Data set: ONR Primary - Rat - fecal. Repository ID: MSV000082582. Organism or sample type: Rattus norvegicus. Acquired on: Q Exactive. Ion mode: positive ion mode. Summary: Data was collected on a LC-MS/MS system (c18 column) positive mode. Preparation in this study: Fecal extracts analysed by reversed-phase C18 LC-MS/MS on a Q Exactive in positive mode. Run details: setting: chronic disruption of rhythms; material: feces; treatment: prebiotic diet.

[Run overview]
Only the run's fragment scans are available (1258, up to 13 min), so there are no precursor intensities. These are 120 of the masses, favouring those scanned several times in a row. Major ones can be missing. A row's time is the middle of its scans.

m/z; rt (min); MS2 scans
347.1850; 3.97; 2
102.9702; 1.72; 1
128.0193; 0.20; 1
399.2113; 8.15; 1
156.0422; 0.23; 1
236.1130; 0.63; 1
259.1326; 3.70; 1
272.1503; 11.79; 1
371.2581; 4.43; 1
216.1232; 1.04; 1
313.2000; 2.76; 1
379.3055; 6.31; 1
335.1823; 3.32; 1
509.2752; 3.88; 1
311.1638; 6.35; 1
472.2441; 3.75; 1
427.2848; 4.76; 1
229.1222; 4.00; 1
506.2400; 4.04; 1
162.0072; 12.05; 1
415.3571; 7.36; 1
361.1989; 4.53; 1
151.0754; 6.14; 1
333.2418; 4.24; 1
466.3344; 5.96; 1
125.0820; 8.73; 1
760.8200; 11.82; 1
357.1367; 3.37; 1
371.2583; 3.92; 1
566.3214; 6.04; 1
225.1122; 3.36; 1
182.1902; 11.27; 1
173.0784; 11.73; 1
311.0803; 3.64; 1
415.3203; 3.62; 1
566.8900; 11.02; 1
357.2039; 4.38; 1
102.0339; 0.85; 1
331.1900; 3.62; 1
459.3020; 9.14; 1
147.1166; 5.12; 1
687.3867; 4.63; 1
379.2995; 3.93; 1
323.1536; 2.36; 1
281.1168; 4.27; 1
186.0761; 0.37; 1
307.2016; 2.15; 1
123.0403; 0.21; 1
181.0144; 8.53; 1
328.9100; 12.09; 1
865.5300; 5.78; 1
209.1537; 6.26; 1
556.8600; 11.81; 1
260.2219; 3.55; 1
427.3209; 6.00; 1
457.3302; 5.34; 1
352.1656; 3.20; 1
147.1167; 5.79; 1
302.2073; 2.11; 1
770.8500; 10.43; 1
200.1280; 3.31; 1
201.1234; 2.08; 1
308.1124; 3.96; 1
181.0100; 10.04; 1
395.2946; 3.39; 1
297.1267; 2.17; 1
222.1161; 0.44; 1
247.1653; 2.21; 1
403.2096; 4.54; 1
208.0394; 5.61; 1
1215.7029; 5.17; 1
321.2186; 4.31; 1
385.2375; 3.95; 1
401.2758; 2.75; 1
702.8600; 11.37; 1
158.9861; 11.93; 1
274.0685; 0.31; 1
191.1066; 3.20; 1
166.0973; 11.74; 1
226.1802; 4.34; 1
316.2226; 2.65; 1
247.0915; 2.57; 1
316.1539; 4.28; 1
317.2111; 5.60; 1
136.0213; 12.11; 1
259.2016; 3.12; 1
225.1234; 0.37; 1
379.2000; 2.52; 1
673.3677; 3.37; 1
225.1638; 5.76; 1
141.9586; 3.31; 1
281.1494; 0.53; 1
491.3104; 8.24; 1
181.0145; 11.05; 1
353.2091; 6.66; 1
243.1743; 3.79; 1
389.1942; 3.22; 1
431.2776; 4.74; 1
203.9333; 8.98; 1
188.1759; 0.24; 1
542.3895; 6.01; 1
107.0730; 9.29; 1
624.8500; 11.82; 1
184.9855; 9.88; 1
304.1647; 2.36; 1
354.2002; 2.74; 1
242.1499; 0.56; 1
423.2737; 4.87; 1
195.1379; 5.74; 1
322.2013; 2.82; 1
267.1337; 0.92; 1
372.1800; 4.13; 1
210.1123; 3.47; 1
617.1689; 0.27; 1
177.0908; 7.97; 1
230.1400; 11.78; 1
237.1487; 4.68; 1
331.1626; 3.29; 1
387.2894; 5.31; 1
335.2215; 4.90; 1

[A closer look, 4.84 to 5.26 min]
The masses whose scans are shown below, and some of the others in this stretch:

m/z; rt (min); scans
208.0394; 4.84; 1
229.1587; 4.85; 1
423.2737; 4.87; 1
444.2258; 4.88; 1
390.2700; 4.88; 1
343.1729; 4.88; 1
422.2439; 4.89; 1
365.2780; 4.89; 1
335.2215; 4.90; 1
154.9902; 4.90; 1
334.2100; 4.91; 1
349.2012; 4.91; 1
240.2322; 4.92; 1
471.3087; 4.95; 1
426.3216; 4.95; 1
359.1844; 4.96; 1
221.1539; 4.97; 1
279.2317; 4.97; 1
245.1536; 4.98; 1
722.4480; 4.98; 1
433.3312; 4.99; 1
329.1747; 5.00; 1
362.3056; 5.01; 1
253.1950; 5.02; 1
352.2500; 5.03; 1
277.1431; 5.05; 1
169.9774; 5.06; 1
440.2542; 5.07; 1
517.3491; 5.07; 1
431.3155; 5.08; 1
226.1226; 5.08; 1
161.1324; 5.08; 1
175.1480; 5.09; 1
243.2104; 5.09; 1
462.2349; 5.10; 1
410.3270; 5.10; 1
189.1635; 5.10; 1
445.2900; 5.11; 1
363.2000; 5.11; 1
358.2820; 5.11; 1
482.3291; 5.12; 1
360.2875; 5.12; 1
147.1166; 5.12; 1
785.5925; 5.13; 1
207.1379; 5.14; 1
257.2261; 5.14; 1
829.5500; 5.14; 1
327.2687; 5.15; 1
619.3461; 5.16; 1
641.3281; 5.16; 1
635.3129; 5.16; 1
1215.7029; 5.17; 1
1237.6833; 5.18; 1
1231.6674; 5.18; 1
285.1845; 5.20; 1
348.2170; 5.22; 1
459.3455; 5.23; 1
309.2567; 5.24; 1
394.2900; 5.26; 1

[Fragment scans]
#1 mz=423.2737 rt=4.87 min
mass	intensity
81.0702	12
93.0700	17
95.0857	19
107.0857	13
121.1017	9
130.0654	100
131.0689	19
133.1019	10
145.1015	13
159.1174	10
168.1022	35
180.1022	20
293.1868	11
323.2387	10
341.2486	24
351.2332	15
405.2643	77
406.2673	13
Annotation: C24H39O6+; most likely C24H38O6 as [M+H]+. No structure assigned. A better scan would help confirm this. (p = 0.87).
Fragment ions:
m/z 405.2643 C24H37O5+ loss of H2O
m/z 351.2332 C24H31O2+
m/z 341.2486 C23H33O2+
m/z 159.1174 C12H15+
m/z 145.1015 C11H13+
m/z 133.1019 C10H13+
m/z 121.1017 C9H13+
m/z 107.0857 C8H11+
m/z 95.0857 C7H11+
m/z 93.0700 C7H9+
m/z 81.0702 C6H9+

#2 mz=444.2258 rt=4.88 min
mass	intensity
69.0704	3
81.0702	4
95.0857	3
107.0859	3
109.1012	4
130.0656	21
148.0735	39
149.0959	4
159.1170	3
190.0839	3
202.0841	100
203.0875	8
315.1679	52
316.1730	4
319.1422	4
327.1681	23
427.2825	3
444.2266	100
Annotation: Best ion formula, uncertain: C25H31N3NaO3+. (p = 0.89).
Fragment ions:
m/z 444.2266 C25H31N3NaO3+ (precursor)
m/z 327.1681 C17H24N2NaO3+
m/z 315.1679 C16H24N2NaO3+
m/z 202.0841 C10H13NNaO2+
m/z 148.0735 C7H11NNaO+
m/z 130.0656 C9H8N+
m/z 109.1012 C8H13+
m/z 81.0702 C6H9+

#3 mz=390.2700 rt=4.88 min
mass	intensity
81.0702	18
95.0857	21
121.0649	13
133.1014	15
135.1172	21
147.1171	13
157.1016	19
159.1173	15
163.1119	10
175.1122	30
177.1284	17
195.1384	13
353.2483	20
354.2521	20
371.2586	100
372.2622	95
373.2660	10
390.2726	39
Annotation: By mass alone: 163.1119 C11H15O+, 159.1173 C12H15+, 157.1016 C12H13+, 147.1171 C11H15+, 135.1172 C10H15+, 133.1014 C10H13+, 121.0649 C8H9O+, 95.0857 C7H11+, 81.0702 C6H9+. No confident formula. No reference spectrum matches.

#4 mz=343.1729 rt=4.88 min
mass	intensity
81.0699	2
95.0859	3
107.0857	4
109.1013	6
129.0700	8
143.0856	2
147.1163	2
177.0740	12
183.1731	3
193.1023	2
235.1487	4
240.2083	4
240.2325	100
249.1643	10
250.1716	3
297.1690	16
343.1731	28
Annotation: By mass alone: 129.0700 C10H9+, 109.1013 C8H13+. No confident formula. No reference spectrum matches.

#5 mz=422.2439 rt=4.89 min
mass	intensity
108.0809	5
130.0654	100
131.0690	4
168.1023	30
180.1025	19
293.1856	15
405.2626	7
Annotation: C25H32N3O3+; most likely C25H31N3O3 as [M+H]+. No structure assigned. (p = 0.90).
Fragment ions:
m/z 293.1856 C16H25N2O3+
m/z 180.1025 C10H14NO2+
m/z 168.1023 C9H14NO2+
m/z 130.0654 C9H8N+
m/z 108.0809 C7H10N+

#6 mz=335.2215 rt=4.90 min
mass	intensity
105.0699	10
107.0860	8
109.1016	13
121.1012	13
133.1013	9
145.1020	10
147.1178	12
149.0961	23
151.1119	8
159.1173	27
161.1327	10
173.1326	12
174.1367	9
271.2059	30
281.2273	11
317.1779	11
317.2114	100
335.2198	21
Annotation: Composition C20H31O4+; not identified further. (p = 1.00).
Fragment ions:
m/z 335.2198 C20H31O4+ (precursor)
m/z 317.2114 C20H29O3+ loss of H2O
m/z 271.2059 C19H27O+ loss of CH2O2 + H2O
m/z 173.1326 C13H17+
m/z 161.1327 C12H17+
m/z 159.1173 C12H15+
m/z 151.1119 C10H15O+
m/z 149.0961 C10H13O+
m/z 147.1178 C11H15+
m/z 145.1020 C11H13+
m/z 133.1013 C10H13+
m/z 121.1012 C9H13+
m/z 109.1016 C8H13+
m/z 107.0860 C8H11+
m/z 105.0699 C8H9+

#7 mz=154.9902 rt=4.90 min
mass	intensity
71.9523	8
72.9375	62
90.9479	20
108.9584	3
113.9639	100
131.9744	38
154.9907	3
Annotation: Reads as inorganic or metal-containing ion. (p = 0.80)

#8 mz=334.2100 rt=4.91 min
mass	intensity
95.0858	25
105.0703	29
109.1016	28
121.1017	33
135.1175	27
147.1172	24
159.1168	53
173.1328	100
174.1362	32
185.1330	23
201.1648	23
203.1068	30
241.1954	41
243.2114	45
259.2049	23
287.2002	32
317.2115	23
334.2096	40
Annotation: By mass alone: 147.1172 C11H15+, 135.1175 C10H15+, 121.1017 C9H13+, 109.1016 C8H13+, 105.0703 C8H9+, 95.0858 C7H11+. No confident formula. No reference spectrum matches.

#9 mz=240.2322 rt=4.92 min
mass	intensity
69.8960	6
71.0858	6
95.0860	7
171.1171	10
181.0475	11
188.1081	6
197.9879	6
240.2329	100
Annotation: Composition C15H30NO+; not identified further. A better scan would help confirm this.

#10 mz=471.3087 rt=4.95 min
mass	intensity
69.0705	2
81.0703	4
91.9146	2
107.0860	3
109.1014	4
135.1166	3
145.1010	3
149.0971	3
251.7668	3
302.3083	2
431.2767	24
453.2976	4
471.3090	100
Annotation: Best ion formula, uncertain: C27H44NaO5+. (p = 0.61).
Fragment ions:
m/z 471.3090 C27H44NaO5+ (precursor)
m/z 453.2976 C27H42NaO4+ loss of H2O
m/z 431.2767 C24H40NaO5+ loss of C3H4
m/z 149.0971 C10H13O+
m/z 145.1010 C11H13+
m/z 135.1166 C10H15+
m/z 109.1014 C8H13+
m/z 107.0860 C8H11+
m/z 81.0703 C6H9+
m/z 69.0705 C5H9+

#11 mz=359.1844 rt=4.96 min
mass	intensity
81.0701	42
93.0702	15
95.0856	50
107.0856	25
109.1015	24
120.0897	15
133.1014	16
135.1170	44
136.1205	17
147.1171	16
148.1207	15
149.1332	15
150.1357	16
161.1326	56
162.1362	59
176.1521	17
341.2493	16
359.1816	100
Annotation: By mass alone: 161.1326 C12H17+, 149.1332 C11H17+, 147.1171 C11H15+, 135.1170 C10H15+, 133.1014 C10H13+, 109.1015 C8H13+, 107.0856 C8H11+, 95.0856 C7H11+, 93.0702 C7H9+, 81.0701 C6H9+. No confident formula. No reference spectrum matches.

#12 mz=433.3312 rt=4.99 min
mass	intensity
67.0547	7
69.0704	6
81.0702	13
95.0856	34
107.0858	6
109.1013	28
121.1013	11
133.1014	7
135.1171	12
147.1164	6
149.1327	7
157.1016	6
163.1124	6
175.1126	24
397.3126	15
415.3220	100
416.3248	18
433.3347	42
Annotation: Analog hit: ChenoDeoxyCholic acid | CC(CCC(=O)O)C1CCC2C3C(O)CC4CC(O)CCC4(C)C3CCC12C | [M+H-H2O]+ | delta +58.0419 | +C3H6O. Ion formula C27H45O4+. Treat the relationship as a lead only.
Fragment ions:
m/z 433.3347 C27H45O4+ (precursor)
m/z 415.3220 C27H43O3+ loss of H2O
m/z 175.1126 C12H15O+
m/z 163.1124 C11H15O+
m/z 157.1016 C12H13+
m/z 149.1327 C11H17+
m/z 147.1164 C11H15+
m/z 135.1171 C10H15+
m/z 133.1014 C10H13+
m/z 121.1013 C9H13+
m/z 109.1013 C8H13+
m/z 107.0858 C8H11+
m/z 95.0856 C7H11+
m/z 81.0702 C6H9+
m/z 69.0704 C5H9+
m/z 67.0547 C5H7+

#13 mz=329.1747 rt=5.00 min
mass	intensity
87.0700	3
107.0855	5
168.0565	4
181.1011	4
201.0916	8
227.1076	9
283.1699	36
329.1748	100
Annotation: C20H25O4+; most likely C20H24O4 as [M+H]+. No structure assigned. (p = 0.94).
Fragment ions:
m/z 329.1748 C20H25O4+ (precursor)
m/z 283.1699 C19H23O2+ loss of CH2O2
m/z 227.1076 C15H15O2+
m/z 201.0916 C13H13O2+
m/z 181.1011 C14H13+
m/z 168.0565 C12H8O+•
m/z 107.0855 C8H11+
Candidates for C20H24O4 [M+H]+, with the chance of each:
CC1OC(=O)c2cc3c(cc21)CCC1C(C)(C(=O)O)CCCC31C (19%)
Cc1c2c(cc3c1CCC1C(C)(C(=O)O)CCCC31C)OC(=O)C2 (in silico) (5%)
CC1(C(=O)O)CCCC2(C)C3=C(CCC12)C(=O)c1occc1CC3 (4%)
none of these (72%)

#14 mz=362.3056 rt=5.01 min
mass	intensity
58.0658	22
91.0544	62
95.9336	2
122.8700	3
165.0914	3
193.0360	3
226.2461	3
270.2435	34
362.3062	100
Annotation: Composition C23H40NO2+; not identified further. (p = 1.00). Likely class: Benzene and substituted derivatives.
Fragment ions:
m/z 362.3062 C23H40NO2+ (precursor)
m/z 270.2435 C16H32NO2+ loss of C7H8
m/z 165.0914 C10H13O2+
m/z 91.0544 C7H7+
m/z 58.0658 C3H8N+

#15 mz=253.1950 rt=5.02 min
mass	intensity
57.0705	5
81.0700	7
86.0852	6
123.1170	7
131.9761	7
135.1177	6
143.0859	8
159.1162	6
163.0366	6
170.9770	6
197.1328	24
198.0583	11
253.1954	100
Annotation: Best ion formula, uncertain: C19H25+. (p = 0.55).
Fragment ions:
m/z 253.1954 C19H25+ (precursor)
m/z 197.1328 C15H17+ loss of C4H8
m/z 159.1162 C12H15+ loss of C7H10
m/z 143.0859 C11H11+
m/z 135.1177 C10H15+
m/z 123.1170 C9H15+
m/z 81.0700 C6H9+
m/z 57.0705 C4H9+

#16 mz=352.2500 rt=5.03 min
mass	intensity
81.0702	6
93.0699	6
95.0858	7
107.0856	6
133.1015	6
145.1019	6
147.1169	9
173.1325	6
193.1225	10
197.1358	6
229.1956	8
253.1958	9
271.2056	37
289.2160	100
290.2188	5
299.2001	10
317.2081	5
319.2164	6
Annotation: C20H34NO4+; most likely C20H30O4 as [M+NH4]+. No structure assigned. (p = 0.94).
Fragment ions:
m/z 299.2001 C20H27O2+ loss of 2 H2O + NH3
m/z 289.2160 C19H29O2+ loss of CH5NO2
m/z 271.2056 C19H27O+
m/z 253.1958 C19H25+
m/z 229.1956 C17H25+
m/z 193.1225 C12H17O2+
m/z 173.1325 C13H17+
m/z 147.1169 C11H15+
m/z 145.1019 C11H13+
m/z 133.1015 C10H13+
m/z 107.0856 C8H11+
m/z 95.0858 C7H11+
m/z 93.0699 C7H9+
m/z 81.0702 C6H9+

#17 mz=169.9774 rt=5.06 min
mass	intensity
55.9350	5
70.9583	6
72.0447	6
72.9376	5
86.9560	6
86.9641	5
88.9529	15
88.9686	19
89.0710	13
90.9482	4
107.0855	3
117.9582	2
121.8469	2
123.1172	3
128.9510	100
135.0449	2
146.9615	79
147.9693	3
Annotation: Reads as inorganic or metal-containing ion. (p = 0.80)

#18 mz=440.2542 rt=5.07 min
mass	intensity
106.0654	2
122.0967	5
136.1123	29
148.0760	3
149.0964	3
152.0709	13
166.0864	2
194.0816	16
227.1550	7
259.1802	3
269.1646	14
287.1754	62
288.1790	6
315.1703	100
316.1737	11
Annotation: Tentative formulas, best first: C25H34N3O4+, score 0.89. The first would be C25H33N3O4 as [M+H]+. Assuming C25H34N3O4+: peaks explained: 315.1703 C18H23N2O3+, 287.1754 C17H23N2O2+, 269.1646 C17H21N2O+, 227.1550 C15H19N2+, 194.0816 C10H12NO3+, 152.0709 C8H10NO2+, 136.1123 C9H14N+, 122.0967 C8H12N+. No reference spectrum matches.

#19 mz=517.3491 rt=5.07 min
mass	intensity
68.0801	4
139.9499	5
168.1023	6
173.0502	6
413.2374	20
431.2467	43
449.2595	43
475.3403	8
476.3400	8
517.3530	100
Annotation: Best ion formula, uncertain: C29H50NaO6+. A better scan would help confirm this. Some main peaks are unassigned, so the spectrum may be mixed.

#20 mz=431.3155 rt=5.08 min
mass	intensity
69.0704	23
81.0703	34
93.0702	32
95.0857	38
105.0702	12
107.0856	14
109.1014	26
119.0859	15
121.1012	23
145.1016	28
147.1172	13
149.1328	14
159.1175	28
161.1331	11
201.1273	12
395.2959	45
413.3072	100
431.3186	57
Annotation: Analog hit: Deoxycholic acid | CC(CCC(=O)O)C1CCC2C3CCC4CC(O)CCC4(C)C3CC(O)C12C | [M+H-H2O]+ | delta +56.0262 | +C3H4O. Ion formula C27H43O4+. The formula is firmer than the structure.
Fragment ions:
m/z 431.3186 C27H43O4+ (precursor)
m/z 413.3072 C27H41O3+ loss of H2O
m/z 395.2959 C27H39O2+ loss of 2 H2O
m/z 201.1273 C14H17O+
m/z 161.1331 C12H17+
m/z 159.1175 C12H15+
m/z 149.1328 C11H17+
m/z 147.1172 C11H15+
m/z 145.1016 C11H13+
m/z 121.1012 C9H13+
m/z 119.0859 C9H11+
m/z 109.1014 C8H13+
m/z 107.0856 C8H11+
m/z 105.0702 C8H9+
m/z 95.0857 C7H11+
m/z 93.0702 C7H9+
m/z 81.0703 C6H9+
m/z 69.0704 C5H9+

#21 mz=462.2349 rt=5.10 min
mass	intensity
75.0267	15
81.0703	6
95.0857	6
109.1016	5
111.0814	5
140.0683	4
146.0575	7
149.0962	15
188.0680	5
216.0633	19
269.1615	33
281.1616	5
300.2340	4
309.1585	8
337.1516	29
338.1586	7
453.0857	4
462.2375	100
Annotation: By mass alone: 149.0962 C10H13O+, 109.1016 C8H13+, 95.0857 C7H11+, 81.0703 C6H9+. No confident formula. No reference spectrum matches.

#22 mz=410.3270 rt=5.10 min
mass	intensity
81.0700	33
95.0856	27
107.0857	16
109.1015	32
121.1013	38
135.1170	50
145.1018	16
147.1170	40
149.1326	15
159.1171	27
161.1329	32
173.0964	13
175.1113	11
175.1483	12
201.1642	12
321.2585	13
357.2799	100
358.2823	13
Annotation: [M+NH4]+ of C24H40O4; probably Deoxycholic acid, CC(CCC(=O)O)C1CCC2C3CCC4CC(O)CCC4(C)C3CC(O)C12C or a near isomer. (p = 0.80). Likely class: Steroids and steroid derivatives.
Fragment ions:
m/z 357.2799 C24H37O2+ loss of 2 H2O + NH3
m/z 321.2585 C24H33+
m/z 201.1642 C15H21+
m/z 175.1483 C13H19+
m/z 175.1113 C12H15O+
m/z 173.0964 C12H13O+
m/z 161.1329 C12H17+
m/z 159.1171 C12H15+
m/z 149.1326 C11H17+
m/z 147.1170 C11H15+
m/z 145.1018 C11H13+
m/z 135.1170 C10H15+
m/z 121.1013 C9H13+
m/z 109.1015 C8H13+
m/z 107.0857 C8H11+
m/z 95.0856 C7H11+
m/z 81.0700 C6H9+
Candidates for C24H40O4 [M+NH4]+, with the chance of each:
Deoxycholic acid, CC(CCC(=O)O)C1CCC2C3CCC4CC(O)CCC4(C)C3CC(O)C12C (19%)
Hyodeoxycholic acid, CC(CCC(=O)O)C1CCC2C3CC(O)C4CC(O)CCC4(C)C3CCC12C (8%)
ChenoDeoxyCholic acid, CC(CCC(=O)O)C1CCC2C3C(O)CC4CC(O)CCC4(C)C3CCC12C (8%)
CC(CCC(=O)O)C1CCC2C3CCC4CC(O)CCC4(C)C3C(O)CC12C (4%)
11beta,12beta-Dihydroxy-5beta-cholan-24-oic Acid, CC(CCC(=O)O)C1CCC2C3CCC4CCCCC4(C)C3C(O)C(O)C12C (4%)
none of these (57%)

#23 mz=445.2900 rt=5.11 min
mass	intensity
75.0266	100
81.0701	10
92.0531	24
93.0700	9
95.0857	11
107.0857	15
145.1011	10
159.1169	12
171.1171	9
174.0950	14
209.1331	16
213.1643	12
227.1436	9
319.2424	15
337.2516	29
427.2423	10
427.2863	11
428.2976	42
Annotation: By mass alone: 171.1171 C13H15+, 159.1169 C12H15+, 145.1011 C11H13+, 107.0857 C8H11+, 95.0857 C7H11+, 93.0700 C7H9+, 81.0701 C6H9+. No confident formula. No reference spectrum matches.

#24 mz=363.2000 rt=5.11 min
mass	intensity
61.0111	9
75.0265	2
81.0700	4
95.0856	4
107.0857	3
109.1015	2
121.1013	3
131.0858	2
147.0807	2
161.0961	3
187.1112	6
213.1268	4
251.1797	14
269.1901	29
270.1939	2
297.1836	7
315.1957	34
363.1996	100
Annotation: By mass alone: 131.0858 C10H11+, 121.1013 C9H13+, 109.1015 C8H13+, 107.0857 C8H11+, 95.0856 C7H11+, 81.0700 C6H9+. Tentative formulas, best first: C21H31O3S+, score 0.43. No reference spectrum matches.

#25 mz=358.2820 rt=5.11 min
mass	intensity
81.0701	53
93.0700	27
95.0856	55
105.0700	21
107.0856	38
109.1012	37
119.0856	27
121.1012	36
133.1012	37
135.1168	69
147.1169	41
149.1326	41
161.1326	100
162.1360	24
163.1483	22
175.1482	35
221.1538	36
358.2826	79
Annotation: By mass alone: 163.1483 C12H19+, 161.1326 C12H17+, 149.1326 C11H17+, 147.1169 C11H15+, 135.1168 C10H15+, 133.1012 C10H13+, 121.1012 C9H13+, 119.0856 C9H11+, 109.1012 C8H13+, 107.0856 C8H11+, 105.0700 C8H9+, 95.0856 C7H11+, 93.0700 C7H9+, 81.0701 C6H9+. No confident formula. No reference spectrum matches.

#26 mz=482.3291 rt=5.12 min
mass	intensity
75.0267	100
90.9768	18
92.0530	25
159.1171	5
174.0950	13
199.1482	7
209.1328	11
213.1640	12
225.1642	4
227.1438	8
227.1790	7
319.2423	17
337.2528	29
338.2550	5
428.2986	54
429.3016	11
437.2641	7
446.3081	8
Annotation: C27H48NO4S+; most likely C27H47NO4S as [M+H]+. No structure assigned. (p = 0.96). Likely class: Steroids and steroid derivatives.
Fragment ions:
m/z 446.3081 C27H44NO2S+ loss of 2 H2O
m/z 428.2986 C27H42NOS+ loss of 3 H2O
m/z 337.2528 C24H33O+
m/z 319.2423 C24H31+
m/z 227.1790 C17H23+
m/z 227.1438 C16H19O+
m/z 225.1642 C17H21+
m/z 213.1640 C16H21+
m/z 209.1328 C16H17+
m/z 199.1482 C15H19+
m/z 174.0950 C8H16NOS+
m/z 159.1171 C12H15+
m/z 92.0530 C3H10NS+
m/z 75.0267 C3H7S+
Candidates for C27H47NO4S [M+H]+, with the chance of each:
CSCCNC(=O)CCC(C)C1CCC2C3C(O)CC4CC(O)CCC4(C)C3CC(O)C12C (45%)
CSCCNC(=O)CCC(C)C1CCC2C3C(O)C(O)C4CC(O)CCC4(C)C3CCC12C (14%)
CSCCNC(=O)CCC(C)C1C(O)CC2C3C(O)CC4CC(O)CCC4(C)C3CCC21C (in silico) (3%)
none of these (38%)

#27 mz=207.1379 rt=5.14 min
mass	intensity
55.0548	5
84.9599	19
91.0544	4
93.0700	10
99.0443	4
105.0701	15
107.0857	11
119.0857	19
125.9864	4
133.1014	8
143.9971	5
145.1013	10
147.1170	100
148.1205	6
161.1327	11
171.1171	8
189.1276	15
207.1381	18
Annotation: Composition C13H19O2+; not identified further. (p = 1.00).
Fragment ions:
m/z 207.1381 C13H19O2+ (precursor)
m/z 189.1276 C13H17O+ loss of H2O
m/z 171.1171 C13H15+ loss of 2 H2O
m/z 161.1327 C12H17+ loss of CH2O2
m/z 147.1170 C11H15+ loss of C2H4O2
m/z 145.1013 C11H13+ loss of C2H6O2
m/z 133.1014 C10H13+ loss of C3H6O2
m/z 119.0857 C9H11+ loss of C4H8O2
m/z 107.0857 C8H11+
m/z 105.0701 C8H9+
m/z 93.0700 C7H9+
m/z 55.0548 C4H7+

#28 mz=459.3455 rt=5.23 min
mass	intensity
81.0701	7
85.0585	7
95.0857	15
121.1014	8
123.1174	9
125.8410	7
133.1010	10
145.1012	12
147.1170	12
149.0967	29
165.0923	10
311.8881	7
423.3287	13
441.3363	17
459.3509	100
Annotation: Losses from the precursor: H2O to 441.3363. Tentative formulas, best first: C29H47O4+, score 0.80. Assuming C29H47O4+: peaks explained: 441.3363 C29H45O3+, 149.0967 C10H13O+, 147.1170 C11H15+, 145.1012 C11H13+, 133.1010 C10H13+, 123.1174 C9H15+, 121.1014 C9H13+, 95.0857 C7H11+, 81.0701 C6H9+. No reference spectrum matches.

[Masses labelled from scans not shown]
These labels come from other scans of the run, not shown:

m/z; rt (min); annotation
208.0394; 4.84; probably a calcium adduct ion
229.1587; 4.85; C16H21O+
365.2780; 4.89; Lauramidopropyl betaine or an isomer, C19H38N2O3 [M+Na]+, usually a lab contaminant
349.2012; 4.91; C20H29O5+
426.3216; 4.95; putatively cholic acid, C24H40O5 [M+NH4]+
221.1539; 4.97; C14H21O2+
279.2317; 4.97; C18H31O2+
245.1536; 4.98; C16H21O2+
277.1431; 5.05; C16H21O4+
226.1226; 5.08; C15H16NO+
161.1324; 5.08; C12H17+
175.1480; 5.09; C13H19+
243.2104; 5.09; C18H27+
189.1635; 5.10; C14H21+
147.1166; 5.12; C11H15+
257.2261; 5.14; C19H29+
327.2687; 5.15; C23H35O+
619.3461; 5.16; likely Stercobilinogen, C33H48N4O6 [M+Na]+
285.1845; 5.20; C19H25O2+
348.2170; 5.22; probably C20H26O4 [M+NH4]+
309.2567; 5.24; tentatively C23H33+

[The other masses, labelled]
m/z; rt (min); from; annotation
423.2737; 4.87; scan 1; probably C24H38O6 [M+H]+
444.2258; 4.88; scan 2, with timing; probably [M+Na]+ of the molecule that gives 422.2439 (C25H31N3O3)
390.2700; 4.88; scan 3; unlabelled
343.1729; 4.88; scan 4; unlabelled
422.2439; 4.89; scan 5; probably C25H31N3O3 [M+H]+
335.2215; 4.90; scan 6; C20H31O4+
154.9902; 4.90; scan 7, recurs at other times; probably an inorganic or metal-containing ion (perhaps background, or a peak's tail)
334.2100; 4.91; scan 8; unlabelled
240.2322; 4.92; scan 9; probably C15H30NO+
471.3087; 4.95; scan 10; tentatively C27H44NaO5+
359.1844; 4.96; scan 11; unlabelled
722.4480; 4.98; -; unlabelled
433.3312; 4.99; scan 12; C27H45O4+
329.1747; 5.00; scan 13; probably C20H24O4 [M+H]+
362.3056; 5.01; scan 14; C23H40NO2+
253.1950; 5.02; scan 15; tentatively C19H25+
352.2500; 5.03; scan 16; probably C20H30O4 [M+NH4]+
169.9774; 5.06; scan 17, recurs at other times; probably an inorganic or metal-containing ion (perhaps background, or a peak's tail)
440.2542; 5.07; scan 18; unlabelled
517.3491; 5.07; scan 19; tentatively C29H50NaO6+ (the spectrum may be mixed)
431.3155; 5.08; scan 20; C27H43O4+
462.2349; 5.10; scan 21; unlabelled
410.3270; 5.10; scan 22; likely Deoxycholic acid or an isomer, C24H40O4 [M+NH4]+
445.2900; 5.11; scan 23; unlabelled
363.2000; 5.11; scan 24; unlabelled
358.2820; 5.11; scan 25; unlabelled
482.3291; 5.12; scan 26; probably C27H47NO4S [M+H]+
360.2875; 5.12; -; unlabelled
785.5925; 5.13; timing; probably [2M+H]+ of the molecule that gives 410.3270 (likely Deoxycholic acid or an isomer)
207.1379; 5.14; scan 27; C13H19O2+
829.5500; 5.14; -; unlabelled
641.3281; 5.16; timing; probably [M+2Na-H]+ of the molecule that gives 619.3461 (likely Stercobilinogen)
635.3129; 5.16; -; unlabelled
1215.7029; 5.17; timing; probably [2M+Na]+ of the molecule that gives 619.3461 (likely Stercobilinogen)
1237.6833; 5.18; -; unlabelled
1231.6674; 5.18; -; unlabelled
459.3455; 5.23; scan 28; unlabelled
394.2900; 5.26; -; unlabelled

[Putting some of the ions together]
- At 4.89 min, 2 masses probably come from one molecule, C25H31N3O3: 422.2439 [M+H]+ and 444.2258 [M+Na]+.
- At 5.10 min, 2 masses probably come from one molecule, likely Deoxycholic acid or an isomer (C24H40O4): 410.3270 [M+NH4]+ and 785.5925 [2M+H]+.
- At 5.16 min, 3 masses probably come from one molecule, likely Stercobilinogen (C33H48N4O6): 619.3461 [M+Na]+, 641.3281 [M+2Na-H]+ and 1215.7029 [2M+Na]+.